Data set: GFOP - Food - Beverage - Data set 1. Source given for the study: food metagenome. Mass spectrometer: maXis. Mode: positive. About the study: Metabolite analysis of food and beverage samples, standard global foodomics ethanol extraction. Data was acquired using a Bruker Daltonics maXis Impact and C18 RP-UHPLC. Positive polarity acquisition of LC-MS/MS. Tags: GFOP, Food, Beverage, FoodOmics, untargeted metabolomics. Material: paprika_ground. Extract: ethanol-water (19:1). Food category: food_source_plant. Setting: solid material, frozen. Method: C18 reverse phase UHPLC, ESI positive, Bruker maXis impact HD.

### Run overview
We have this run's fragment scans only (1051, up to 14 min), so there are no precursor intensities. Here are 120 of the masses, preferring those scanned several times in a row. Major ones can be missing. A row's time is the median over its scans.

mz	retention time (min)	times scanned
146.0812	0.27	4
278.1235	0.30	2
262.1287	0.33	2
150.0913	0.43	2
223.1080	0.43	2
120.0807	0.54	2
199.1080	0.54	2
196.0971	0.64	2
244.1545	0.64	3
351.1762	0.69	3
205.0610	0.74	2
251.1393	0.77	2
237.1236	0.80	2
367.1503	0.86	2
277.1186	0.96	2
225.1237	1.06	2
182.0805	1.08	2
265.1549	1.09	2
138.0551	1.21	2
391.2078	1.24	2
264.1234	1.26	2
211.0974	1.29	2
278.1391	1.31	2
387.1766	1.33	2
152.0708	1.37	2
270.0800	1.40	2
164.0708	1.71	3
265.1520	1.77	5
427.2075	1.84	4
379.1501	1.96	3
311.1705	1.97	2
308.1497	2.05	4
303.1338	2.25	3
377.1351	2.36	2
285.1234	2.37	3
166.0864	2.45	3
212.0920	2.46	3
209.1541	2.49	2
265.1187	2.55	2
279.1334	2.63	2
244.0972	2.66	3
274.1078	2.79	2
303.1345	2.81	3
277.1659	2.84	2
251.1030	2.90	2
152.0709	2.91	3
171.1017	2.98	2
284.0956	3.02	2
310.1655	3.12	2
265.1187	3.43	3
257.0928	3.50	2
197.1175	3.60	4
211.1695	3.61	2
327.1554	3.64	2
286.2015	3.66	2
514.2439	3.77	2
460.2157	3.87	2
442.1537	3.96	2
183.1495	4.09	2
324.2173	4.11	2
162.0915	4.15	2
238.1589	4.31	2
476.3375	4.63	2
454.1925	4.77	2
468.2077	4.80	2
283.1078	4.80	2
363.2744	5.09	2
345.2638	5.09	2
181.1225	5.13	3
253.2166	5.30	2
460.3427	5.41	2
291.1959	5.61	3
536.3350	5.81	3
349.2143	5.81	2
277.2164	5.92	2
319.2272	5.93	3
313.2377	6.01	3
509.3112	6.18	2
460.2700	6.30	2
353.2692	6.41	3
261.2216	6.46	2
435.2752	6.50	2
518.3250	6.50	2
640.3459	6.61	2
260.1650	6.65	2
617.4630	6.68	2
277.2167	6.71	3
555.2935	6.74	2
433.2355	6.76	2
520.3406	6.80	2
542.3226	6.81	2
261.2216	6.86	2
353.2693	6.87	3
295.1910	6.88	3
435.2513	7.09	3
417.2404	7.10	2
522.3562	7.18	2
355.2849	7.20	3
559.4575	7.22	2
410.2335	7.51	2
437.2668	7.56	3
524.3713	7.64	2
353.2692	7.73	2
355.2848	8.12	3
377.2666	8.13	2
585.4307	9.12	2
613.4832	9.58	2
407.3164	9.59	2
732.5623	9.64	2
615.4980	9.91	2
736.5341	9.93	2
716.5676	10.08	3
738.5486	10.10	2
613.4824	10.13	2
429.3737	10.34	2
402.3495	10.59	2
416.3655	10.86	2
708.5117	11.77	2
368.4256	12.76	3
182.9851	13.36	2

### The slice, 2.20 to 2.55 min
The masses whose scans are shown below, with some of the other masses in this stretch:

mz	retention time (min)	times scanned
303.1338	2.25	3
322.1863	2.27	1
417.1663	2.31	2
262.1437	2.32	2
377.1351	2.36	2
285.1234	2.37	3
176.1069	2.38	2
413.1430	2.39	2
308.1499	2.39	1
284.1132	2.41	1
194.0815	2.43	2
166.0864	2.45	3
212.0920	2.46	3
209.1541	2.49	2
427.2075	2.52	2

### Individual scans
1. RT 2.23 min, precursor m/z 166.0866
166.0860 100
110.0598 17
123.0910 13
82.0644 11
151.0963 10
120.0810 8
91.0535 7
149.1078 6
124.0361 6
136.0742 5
Ion C9H12NO2+, likely [M+H]+ of C9H11NO2; structure open. (p = 0.95).
Structure candidates for C9H11NO2 [M+H]+, most likely first: parapropamol, CCC(=O)Nc1ccc(O)cc1: 42%; O=C1CCC(O)=C1C1=NCCC1: 7%; other: 51%
Annotated peaks: 82.0644 C5H8N+ (loss of C4H4O2); 91.0535 C7H7+ (loss of C2H5NO2); 110.0598 C6H8NO+ (loss of C3H4O); 120.0810 C8H10N+ (loss of CH2O2); 166.0860 C9H12NO2+ precursor

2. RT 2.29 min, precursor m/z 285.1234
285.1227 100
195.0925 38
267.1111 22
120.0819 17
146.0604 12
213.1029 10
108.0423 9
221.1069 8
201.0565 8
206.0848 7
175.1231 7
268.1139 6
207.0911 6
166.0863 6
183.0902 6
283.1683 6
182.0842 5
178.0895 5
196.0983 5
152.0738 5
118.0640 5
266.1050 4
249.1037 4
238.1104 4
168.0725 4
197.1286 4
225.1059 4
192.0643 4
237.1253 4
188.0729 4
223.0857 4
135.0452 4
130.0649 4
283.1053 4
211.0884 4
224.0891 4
Ion C16H17N2O3+, likely [M+H]+ of C16H16N2O3; structure open.

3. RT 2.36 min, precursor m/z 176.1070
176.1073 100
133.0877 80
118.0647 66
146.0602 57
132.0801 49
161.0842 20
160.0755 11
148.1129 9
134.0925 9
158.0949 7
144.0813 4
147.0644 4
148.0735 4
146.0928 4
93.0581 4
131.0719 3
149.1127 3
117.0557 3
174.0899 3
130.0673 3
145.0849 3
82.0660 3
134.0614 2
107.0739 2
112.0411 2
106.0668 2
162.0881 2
Ion C11H14NO+, likely [M+H]+ of C11H13NO; structure open. (p = 0.92).
Annotated peaks: 118.0647 C8H8N+ (loss of C3H6O); 132.0801 C9H10N+ (loss of C2H4O); 144.0813 C10H10N+ (loss of CH4O); 146.0602 C9H8NO+ (loss of C2H6); 148.1129 C10H14N+ (loss of CO); 160.0755 C10H10NO+ (loss of CH4); 161.0842 C10H11NO+•; 176.1073 C11H14NO+ precursor

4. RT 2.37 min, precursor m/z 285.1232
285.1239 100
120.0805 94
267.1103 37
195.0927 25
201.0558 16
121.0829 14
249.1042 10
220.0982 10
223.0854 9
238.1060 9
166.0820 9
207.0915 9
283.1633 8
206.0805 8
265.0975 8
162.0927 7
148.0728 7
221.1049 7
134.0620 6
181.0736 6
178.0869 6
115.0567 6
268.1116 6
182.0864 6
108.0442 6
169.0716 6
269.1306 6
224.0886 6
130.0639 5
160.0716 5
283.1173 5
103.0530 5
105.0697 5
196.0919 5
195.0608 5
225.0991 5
Ion C16H17N2O3+, likely [M+H]+ of C16H16N2O3; structure open. (p = 0.76).
Structure candidates for C16H16N2O3 [M+H]+, most likely first: 3-phenyl-2-(phenylcarbamoylamino)propanoic acid, O=C(Nc1ccccc1)NC(Cc1ccccc1)C(=O)O: 14%; other: 86%
Annotated peaks: 105.0697 C8H9+ (loss of C8H8N2O3); 108.0442 C6H6NO+ (loss of C10H11NO2); 120.0805 C8H10N+ (loss of C8H7NO3); 178.0869 C10H12NO2+ (loss of C6H5NO); 195.0927 C13H11N2+ (loss of C3H6O3); 206.0805 C11H12NO3+ (loss of C5H5N); 207.0915 C14H11N2+ (loss of C2H6O3)

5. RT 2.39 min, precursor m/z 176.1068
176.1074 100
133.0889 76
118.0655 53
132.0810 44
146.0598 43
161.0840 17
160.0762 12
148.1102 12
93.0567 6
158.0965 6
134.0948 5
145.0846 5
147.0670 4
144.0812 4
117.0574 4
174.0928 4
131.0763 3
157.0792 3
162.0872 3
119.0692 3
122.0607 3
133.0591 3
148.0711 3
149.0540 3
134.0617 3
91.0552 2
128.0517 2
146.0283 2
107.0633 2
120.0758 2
Ion C11H14NO+, likely [M+H]+ of C11H13NO; structure open. (p = 0.91).
Annotated peaks: 118.0655 C8H8N+ (loss of C3H6O); 132.0810 C9H10N+ (loss of C2H4O); 144.0812 C10H10N+ (loss of CH4O); 146.0598 C9H8NO+ (loss of C2H6); 158.0965 C11H12N+ (loss of H2O); 160.0762 C10H10NO+ (loss of CH4); 161.0840 C10H11NO+•; 176.1074 C11H14NO+ precursor

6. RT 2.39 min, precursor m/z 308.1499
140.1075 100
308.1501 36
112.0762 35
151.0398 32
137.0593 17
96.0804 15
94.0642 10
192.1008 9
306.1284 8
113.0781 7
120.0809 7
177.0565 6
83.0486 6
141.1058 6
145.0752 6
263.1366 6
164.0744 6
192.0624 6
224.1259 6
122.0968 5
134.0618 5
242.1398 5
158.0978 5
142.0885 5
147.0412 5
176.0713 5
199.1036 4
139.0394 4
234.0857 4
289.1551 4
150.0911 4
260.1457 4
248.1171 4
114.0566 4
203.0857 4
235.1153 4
Ion C16H22NO5+, likely [M+H]+ of C16H21NO5; structure open. (p = 0.77).
Annotated peaks: 83.0486 C5H7O+; 94.0642 C6H8N+; 96.0804 C6H10N+; 112.0762 C6H10NO+ (loss of C10H12O4); 120.0809 C8H10N+ (loss of C8H12O5); 122.0968 C8H12N+ (loss of C8H10O5); 137.0593 C8H9O2+ (loss of C8H13NO3); 139.0394 C7H7O3+ (loss of C9H15NO2); 140.1075 C8H14NO+ (loss of C8H8O4); 151.0398 C8H7O3+ (loss of C8H15NO2); 176.0713 C10H10NO2+ (loss of C6H12O3); 308.1501 C16H22NO5+ precursor

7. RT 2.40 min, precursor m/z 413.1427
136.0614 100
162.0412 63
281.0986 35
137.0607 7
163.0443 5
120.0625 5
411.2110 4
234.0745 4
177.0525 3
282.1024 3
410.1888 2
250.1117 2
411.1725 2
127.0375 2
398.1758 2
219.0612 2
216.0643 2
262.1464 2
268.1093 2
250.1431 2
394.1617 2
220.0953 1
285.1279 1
Level 2: N6-Threonylcarbamoyladenosine | C15H20N6O8 | [M+H]+ | CC(O)C(NC(=O)Nc1ncnc2c1ncn2C1OC(CO)C(O)C1O)C(=O)O. Compound class: Nucleosides, nucleotides, and analogues > Purine nucleosides.
Annotated peaks: 137.0607 C8H9O2+; 162.0412 C6H4N5O+

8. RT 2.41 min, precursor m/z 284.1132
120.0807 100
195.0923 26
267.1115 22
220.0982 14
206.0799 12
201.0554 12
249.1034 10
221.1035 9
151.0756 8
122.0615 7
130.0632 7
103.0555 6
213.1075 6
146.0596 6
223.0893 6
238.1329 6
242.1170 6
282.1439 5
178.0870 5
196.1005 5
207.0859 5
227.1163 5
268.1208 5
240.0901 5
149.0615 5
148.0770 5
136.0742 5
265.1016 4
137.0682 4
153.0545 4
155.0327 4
Tentative composition C13H18NO6+. (p = 0.55).
Structure candidates for C13H17NO6 [M+H]+, most likely first: COC(=O)C1=CN(CC(=O)O)C(O)C2C(CO)=CCC12: 19%; COc1ncc(C)cc1CCC(O)(CC(=O)O)C(=O)O: 11%; other: 70%
Annotated peaks: 120.0807 C8H10N+ (loss of C5H8O6); 146.0596 C9H8NO+ (loss of C4H10O5); 151.0756 C9H11O2+ (loss of C4H7NO4); 153.0545 C8H9O3+ (loss of C5H9NO3); 178.0870 C10H12NO2+ (loss of C3H6O4); 201.0554 C12H9O3+

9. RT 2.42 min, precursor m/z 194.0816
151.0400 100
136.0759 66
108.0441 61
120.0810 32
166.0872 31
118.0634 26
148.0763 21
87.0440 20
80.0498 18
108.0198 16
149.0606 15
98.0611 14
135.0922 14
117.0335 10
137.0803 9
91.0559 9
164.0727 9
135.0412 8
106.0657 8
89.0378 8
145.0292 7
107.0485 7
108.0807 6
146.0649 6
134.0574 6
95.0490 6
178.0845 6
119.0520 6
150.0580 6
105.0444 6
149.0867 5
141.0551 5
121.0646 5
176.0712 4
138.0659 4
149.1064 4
Ion formula C10H12NO3+; adduct and structure open. Another ion of the same compound would help confirm this. (p = 0.98).
Annotated peaks: 80.0498 C5H6N+ (loss of C5H6O3); 87.0440 C4H7O2+ (loss of C6H5NO); 89.0378 C7H5+ (loss of C3H7NO3); 95.0490 C6H7O+ (loss of C4H5NO2); 106.0657 C7H8N+ (loss of C3H4O3); 107.0485 C7H7O+ (loss of C3H5NO2); 108.0198 C6H4O2+•; 108.0441 C6H6NO+ (loss of C4H6O2); 108.0807 C7H10N+ (loss of C3H2O3); 117.0335 C8H5O+ (loss of C2H7NO2); 120.0810 C8H10N+ (loss of C2H2O3); 121.0646 C8H9O+ (loss of C2H3NO2); 136.0759 C8H10NO+ (loss of C2H2O2); 141.0551 C7H9O3+ (loss of C3H3N); 145.0292 C9H5O2+; 148.0763 C9H10NO+ (loss of CH2O2); 149.0606 C9H9O2+ (loss of CH3NO); 166.0872 C9H12NO2+ (loss of CO); 176.0712 C10H10NO2+ (loss of H2O)

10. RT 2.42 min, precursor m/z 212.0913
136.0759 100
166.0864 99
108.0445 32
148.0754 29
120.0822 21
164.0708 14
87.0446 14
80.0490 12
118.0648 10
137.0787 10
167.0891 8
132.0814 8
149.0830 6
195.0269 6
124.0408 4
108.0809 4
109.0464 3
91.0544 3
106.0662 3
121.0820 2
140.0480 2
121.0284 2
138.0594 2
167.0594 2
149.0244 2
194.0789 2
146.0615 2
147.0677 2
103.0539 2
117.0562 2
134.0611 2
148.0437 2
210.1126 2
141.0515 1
Ion C10H14NO4+, likely [M+H]+ of C10H13NO4; structure open. (p = 0.96).
Structure candidates for C10H13NO4 [M+H]+, most likely first: 4-[2-formyl-5-(hydroxymethyl)pyrrol-1-yl]butanoic acid, O=Cc1ccc(CO)n1CCCC(=O)O: 33%; 2-[2-formyl-5-(hydroxymethyl)pyrrol-1-yl]butanoic acid, CCC(C(=O)O)n1c(C=O)ccc1CO: 4%; other: 63%
Annotated peaks: 80.0490 C5H6N+ (loss of C5H8O4); 87.0446 C4H7O2+ (loss of C6H7NO2); 108.0445 C6H6NO+ (loss of C4H8O3); 118.0648 C8H8N+ (loss of C2H6O4); 132.0814 C9H10N+ (loss of CH4O4); 136.0759 C8H10NO+ (loss of C2H4O3); 148.0754 C9H10NO+ (loss of CH2O2 + H2O); 164.0708 C9H10NO2+ (loss of CH4O2); 166.0864 C9H12NO2+ (loss of CH2O2)

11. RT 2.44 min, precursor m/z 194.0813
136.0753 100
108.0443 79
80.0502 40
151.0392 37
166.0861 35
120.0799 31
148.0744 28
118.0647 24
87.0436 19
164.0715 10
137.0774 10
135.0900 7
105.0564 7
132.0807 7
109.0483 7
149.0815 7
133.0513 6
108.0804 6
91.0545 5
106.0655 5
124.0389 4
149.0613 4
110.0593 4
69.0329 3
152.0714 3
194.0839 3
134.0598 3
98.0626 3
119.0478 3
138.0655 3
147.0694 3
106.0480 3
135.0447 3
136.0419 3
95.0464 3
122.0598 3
Elutes with scan 10, and together they fit one molecule, C10H13NO4, as [M+H]+ there and [M+H-H2O]+ here. So this ion is probably C10H12NO3+.
Annotated peaks: 80.0502 C5H6N+ (loss of C5H6O3); 87.0436 C4H7O2+ (loss of C6H5NO); 91.0545 C7H7+ (loss of C3H5NO3); 106.0655 C7H8N+ (loss of C3H4O3); 108.0443 C6H6NO+ (loss of C4H6O2); 108.0804 C7H10N+ (loss of C3H2O3); 118.0647 C8H8N+ (loss of C2H4O3); 120.0799 C8H10N+ (loss of C2H2O3); 124.0389 C6H6NO2+ (loss of C4H6O); 132.0807 C9H10N+ (loss of CH2O3); 136.0753 C8H10NO+ (loss of C2H2O2); 151.0392 C8H7O3+ (loss of C2H5N); 164.0715 C9H10NO2+ (loss of CH2O); 166.0861 C9H12NO2+ (loss of CO)

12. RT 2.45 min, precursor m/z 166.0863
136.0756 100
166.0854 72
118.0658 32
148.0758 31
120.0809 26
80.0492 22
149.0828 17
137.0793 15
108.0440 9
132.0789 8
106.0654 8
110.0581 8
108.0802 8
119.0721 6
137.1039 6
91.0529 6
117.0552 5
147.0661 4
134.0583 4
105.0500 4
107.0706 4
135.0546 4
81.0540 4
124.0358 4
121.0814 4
Ion C9H12NO2+, likely [M+H]+ of C9H11NO2; structure open. (p = 0.72).
Annotated peaks: 80.0492 C5H6N+ (loss of C4H6O2); 106.0654 C7H8N+ (loss of C2H4O2); 108.0440 C6H6NO+ (loss of C3H6O); 108.0802 C7H10N+ (loss of C2H2O2); 118.0658 C8H8N+ (loss of CH4O2); 120.0809 C8H10N+ (loss of CH2O2); 136.0756 C8H10NO+ (loss of CH2O); 148.0758 C9H10NO+ (loss of H2O); 149.0828 C9H11NO+•; 166.0854 C9H12NO2+ precursor

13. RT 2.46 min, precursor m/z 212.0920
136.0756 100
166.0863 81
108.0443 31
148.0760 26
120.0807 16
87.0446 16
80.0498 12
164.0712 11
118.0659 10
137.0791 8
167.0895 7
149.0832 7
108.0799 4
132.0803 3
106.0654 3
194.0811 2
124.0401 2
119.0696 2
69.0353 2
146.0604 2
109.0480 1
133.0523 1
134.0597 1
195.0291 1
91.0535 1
Ion C10H14NO4+, likely [M+H]+ of C10H13NO4; structure open. (p = 0.96).
Structure candidates for C10H13NO4 [M+H]+, most likely first: 4-[2-formyl-5-(hydroxymethyl)pyrrol-1-yl]butanoic acid, O=Cc1ccc(CO)n1CCCC(=O)O: 33%; 2-[2-formyl-5-(hydroxymethyl)pyrrol-1-yl]butanoic acid, CCC(C(=O)O)n1c(C=O)ccc1CO: 4%; other: 63%
Annotated peaks: 80.0498 C5H6N+ (loss of C5H8O4); 87.0446 C4H7O2+ (loss of C6H7NO2); 108.0443 C6H6NO+ (loss of C4H8O3); 118.0659 C8H8N+ (loss of C2H6O4); 120.0807 C8H10N+ (loss of C2H4O4); 136.0756 C8H10NO+ (loss of C2H4O3); 148.0760 C9H10NO+ (loss of CH2O2 + H2O); 164.0712 C9H10NO2+ (loss of CH4O2); 166.0863 C9H12NO2+ (loss of CH2O2)

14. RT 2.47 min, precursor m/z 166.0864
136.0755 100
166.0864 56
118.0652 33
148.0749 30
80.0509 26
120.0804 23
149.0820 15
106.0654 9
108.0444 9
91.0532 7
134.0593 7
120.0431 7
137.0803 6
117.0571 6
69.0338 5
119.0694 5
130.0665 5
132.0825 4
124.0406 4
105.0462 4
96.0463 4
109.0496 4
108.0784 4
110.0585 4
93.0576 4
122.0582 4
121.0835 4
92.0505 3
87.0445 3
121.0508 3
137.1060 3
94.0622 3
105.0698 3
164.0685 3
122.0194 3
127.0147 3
Ion formula C9H12NO2+; adduct and structure open. May be an in-source fragment. (p = 0.98).
Annotated peaks: 69.0338 C4H5O+ (loss of C5H7NO); 106.0654 C7H8N+ (loss of C2H4O2); 108.0444 C6H6NO+ (loss of C3H6O); 118.0652 C8H8N+ (loss of CH4O2); 120.0804 C8H10N+ (loss of CH2O2); 134.0593 C8H8NO+ (loss of CH4O); 136.0755 C8H10NO+ (loss of CH2O); 148.0749 C9H10NO+ (loss of H2O); 166.0864 C9H12NO2+ precursor

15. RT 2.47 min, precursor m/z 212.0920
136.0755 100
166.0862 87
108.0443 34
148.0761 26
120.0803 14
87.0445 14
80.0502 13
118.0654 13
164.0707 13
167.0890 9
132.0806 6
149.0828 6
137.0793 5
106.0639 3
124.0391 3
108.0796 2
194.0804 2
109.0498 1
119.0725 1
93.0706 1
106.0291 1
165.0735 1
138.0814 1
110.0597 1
Ion C10H14NO4+, likely [M+H]+ of C10H13NO4; structure open. (p = 0.96).
Structure candidates for C10H13NO4 [M+H]+, most likely first: 4-[2-formyl-5-(hydroxymethyl)pyrrol-1-yl]butanoic acid, O=Cc1ccc(CO)n1CCCC(=O)O: 33%; 2-[2-formyl-5-(hydroxymethyl)pyrrol-1-yl]butanoic acid, CCC(C(=O)O)n1c(C=O)ccc1CO: 4%; other: 63%
Annotated peaks: 80.0502 C5H6N+ (loss of C5H8O4); 87.0445 C4H7O2+ (loss of C6H7NO2); 108.0443 C6H6NO+ (loss of C4H8O3); 118.0654 C8H8N+ (loss of C2H6O4); 120.0803 C8H10N+ (loss of C2H4O4); 132.0806 C9H10N+ (loss of CH4O4); 136.0755 C8H10NO+ (loss of C2H4O3); 148.0761 C9H10NO+ (loss of CH2O2 + H2O); 164.0707 C9H10NO2+ (loss of CH4O2); 166.0862 C9H12NO2+ (loss of CH2O2)

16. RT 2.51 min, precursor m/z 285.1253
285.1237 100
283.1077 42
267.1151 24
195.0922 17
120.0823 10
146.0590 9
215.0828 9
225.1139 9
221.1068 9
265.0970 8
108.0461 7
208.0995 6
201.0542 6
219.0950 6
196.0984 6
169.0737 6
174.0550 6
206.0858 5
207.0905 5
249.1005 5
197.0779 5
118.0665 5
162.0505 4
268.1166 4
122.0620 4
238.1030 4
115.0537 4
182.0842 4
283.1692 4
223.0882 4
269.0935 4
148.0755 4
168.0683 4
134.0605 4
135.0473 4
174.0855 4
Losses from the precursor: H2O to 267.1151. Small ions: 115.0537 C9H7+.

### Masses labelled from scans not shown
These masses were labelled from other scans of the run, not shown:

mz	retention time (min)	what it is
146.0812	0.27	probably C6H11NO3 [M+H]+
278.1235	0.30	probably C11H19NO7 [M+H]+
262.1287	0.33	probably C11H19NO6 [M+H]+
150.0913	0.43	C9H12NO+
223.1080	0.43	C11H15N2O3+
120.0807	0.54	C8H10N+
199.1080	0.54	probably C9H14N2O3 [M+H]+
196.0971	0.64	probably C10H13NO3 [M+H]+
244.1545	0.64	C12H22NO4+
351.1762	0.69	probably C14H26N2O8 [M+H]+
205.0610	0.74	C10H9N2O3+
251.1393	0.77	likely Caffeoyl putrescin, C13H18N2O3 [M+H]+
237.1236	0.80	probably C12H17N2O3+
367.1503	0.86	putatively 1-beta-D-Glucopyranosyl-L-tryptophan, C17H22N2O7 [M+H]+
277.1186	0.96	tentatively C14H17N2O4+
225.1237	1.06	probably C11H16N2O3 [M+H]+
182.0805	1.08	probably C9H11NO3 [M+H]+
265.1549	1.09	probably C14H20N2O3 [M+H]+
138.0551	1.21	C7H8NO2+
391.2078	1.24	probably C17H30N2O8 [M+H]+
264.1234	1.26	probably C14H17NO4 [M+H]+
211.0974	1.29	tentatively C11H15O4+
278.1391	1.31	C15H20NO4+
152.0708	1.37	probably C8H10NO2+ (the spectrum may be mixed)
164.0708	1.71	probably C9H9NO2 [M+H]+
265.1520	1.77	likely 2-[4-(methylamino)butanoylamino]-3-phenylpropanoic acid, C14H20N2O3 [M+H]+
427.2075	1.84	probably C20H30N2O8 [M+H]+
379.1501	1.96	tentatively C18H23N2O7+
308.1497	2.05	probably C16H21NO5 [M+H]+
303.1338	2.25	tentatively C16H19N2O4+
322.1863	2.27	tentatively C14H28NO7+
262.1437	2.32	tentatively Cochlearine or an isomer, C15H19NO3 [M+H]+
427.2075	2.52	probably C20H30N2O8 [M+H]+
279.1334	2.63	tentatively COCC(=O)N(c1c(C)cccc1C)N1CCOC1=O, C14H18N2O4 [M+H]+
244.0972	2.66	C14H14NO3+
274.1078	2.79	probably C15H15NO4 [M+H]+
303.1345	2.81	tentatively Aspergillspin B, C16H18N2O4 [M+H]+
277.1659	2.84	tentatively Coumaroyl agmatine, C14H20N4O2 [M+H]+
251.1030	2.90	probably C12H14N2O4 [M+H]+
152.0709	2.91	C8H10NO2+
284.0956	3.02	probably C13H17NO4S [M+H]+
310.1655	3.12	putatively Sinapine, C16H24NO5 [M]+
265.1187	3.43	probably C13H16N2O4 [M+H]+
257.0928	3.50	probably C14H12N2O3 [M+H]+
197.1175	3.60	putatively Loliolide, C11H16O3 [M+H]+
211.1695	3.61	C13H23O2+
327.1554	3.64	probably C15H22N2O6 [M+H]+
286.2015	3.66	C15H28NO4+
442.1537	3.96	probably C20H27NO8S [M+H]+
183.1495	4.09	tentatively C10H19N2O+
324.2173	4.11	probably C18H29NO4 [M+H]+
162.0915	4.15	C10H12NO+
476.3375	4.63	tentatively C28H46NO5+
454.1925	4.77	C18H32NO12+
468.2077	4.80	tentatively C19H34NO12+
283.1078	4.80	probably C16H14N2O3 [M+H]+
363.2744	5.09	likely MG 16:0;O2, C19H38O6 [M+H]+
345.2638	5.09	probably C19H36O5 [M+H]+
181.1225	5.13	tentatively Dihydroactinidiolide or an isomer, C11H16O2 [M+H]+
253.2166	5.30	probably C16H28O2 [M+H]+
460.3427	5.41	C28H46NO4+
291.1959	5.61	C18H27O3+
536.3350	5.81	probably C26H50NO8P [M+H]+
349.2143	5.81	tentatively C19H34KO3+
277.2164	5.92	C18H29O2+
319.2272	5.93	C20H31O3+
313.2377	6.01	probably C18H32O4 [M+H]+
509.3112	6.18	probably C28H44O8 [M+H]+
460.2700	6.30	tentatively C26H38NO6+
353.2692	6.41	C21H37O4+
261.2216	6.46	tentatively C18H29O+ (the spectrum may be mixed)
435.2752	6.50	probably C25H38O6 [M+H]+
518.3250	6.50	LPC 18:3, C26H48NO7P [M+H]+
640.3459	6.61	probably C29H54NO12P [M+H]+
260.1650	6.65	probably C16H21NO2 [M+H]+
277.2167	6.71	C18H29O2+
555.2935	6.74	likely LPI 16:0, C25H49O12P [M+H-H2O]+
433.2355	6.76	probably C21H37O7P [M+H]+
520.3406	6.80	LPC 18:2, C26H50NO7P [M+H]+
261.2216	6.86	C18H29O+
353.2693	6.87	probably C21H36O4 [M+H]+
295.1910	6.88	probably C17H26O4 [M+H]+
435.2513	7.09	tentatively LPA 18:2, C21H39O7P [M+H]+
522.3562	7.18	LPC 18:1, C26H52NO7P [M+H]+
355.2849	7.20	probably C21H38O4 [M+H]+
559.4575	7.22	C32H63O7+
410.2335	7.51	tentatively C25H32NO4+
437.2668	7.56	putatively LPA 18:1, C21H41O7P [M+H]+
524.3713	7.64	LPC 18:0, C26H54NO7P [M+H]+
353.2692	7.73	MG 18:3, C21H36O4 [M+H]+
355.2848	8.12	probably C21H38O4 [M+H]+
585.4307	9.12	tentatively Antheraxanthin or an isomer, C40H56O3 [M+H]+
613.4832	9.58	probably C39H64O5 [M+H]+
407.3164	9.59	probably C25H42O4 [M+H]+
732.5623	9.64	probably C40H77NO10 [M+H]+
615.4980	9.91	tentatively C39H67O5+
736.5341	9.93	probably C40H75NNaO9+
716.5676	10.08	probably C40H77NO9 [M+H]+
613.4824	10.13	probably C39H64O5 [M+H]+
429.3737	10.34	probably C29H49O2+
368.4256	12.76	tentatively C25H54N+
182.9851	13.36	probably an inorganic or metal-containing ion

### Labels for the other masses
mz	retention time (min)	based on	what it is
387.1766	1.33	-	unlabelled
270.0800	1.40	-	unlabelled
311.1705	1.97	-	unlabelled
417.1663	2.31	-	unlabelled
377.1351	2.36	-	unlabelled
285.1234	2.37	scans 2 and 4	probably C16H16N2O3 [M+H]+
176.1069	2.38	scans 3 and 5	probably C11H13NO [M+H]+
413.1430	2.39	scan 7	putatively N6-Threonylcarbamoyladenosine, C15H20N6O8 [M+H]+
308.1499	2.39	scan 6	probably C16H21NO5 [M+H]+
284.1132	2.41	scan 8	tentatively C13H18NO6+
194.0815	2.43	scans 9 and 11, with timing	probably [M+H-H2O]+ of the molecule that gives 212.0920 (C10H13NO4)
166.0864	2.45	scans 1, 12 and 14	probably C9H11NO2 [M+H]+
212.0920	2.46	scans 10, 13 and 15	probably C10H13NO4 [M+H]+
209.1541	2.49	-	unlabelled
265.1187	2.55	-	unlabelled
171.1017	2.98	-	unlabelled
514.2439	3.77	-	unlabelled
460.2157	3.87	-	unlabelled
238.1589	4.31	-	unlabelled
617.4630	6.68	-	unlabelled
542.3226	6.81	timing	probably [M+Na]+ of the molecule that gives 520.3406 (LPC 18:2)
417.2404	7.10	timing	probably [M+H-H2O]+ of the molecule that gives 435.2513 (tentatively LPA 18:2)
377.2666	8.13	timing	probably [M+Na]+ of the molecule that gives 355.2848 (C21H38O4)
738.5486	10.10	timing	probably [M+Na]+ of the molecule that gives 716.5676 (C40H77NO9)
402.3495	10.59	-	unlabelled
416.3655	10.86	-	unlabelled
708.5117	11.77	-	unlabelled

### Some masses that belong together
- At 2.46 min, 2 masses probably come from one molecule, C10H13NO4: 212.0920 [M+H]+ and 194.0815 [M+H-H2O]+.
- At 6.80 min, 2 masses probably come from one molecule, LPC 18:2 (C26H50NO7P): 520.3406 [M+H]+ and 542.3226 [M+Na]+.
- At 7.09 min, 2 masses probably come from one molecule, tentatively LPA 18:2 (C21H39O7P): 435.2513 [M+H]+ and 417.2404 [M+H-H2O]+.
- At 8.12 min, 2 masses probably come from one molecule, C21H38O4: 355.2848 [M+H]+ and 377.2666 [M+Na]+.
- At 10.08 min, 2 masses probably come from one molecule, C40H77NO9: 716.5676 [M+H]+ and 738.5486 [M+Na]+.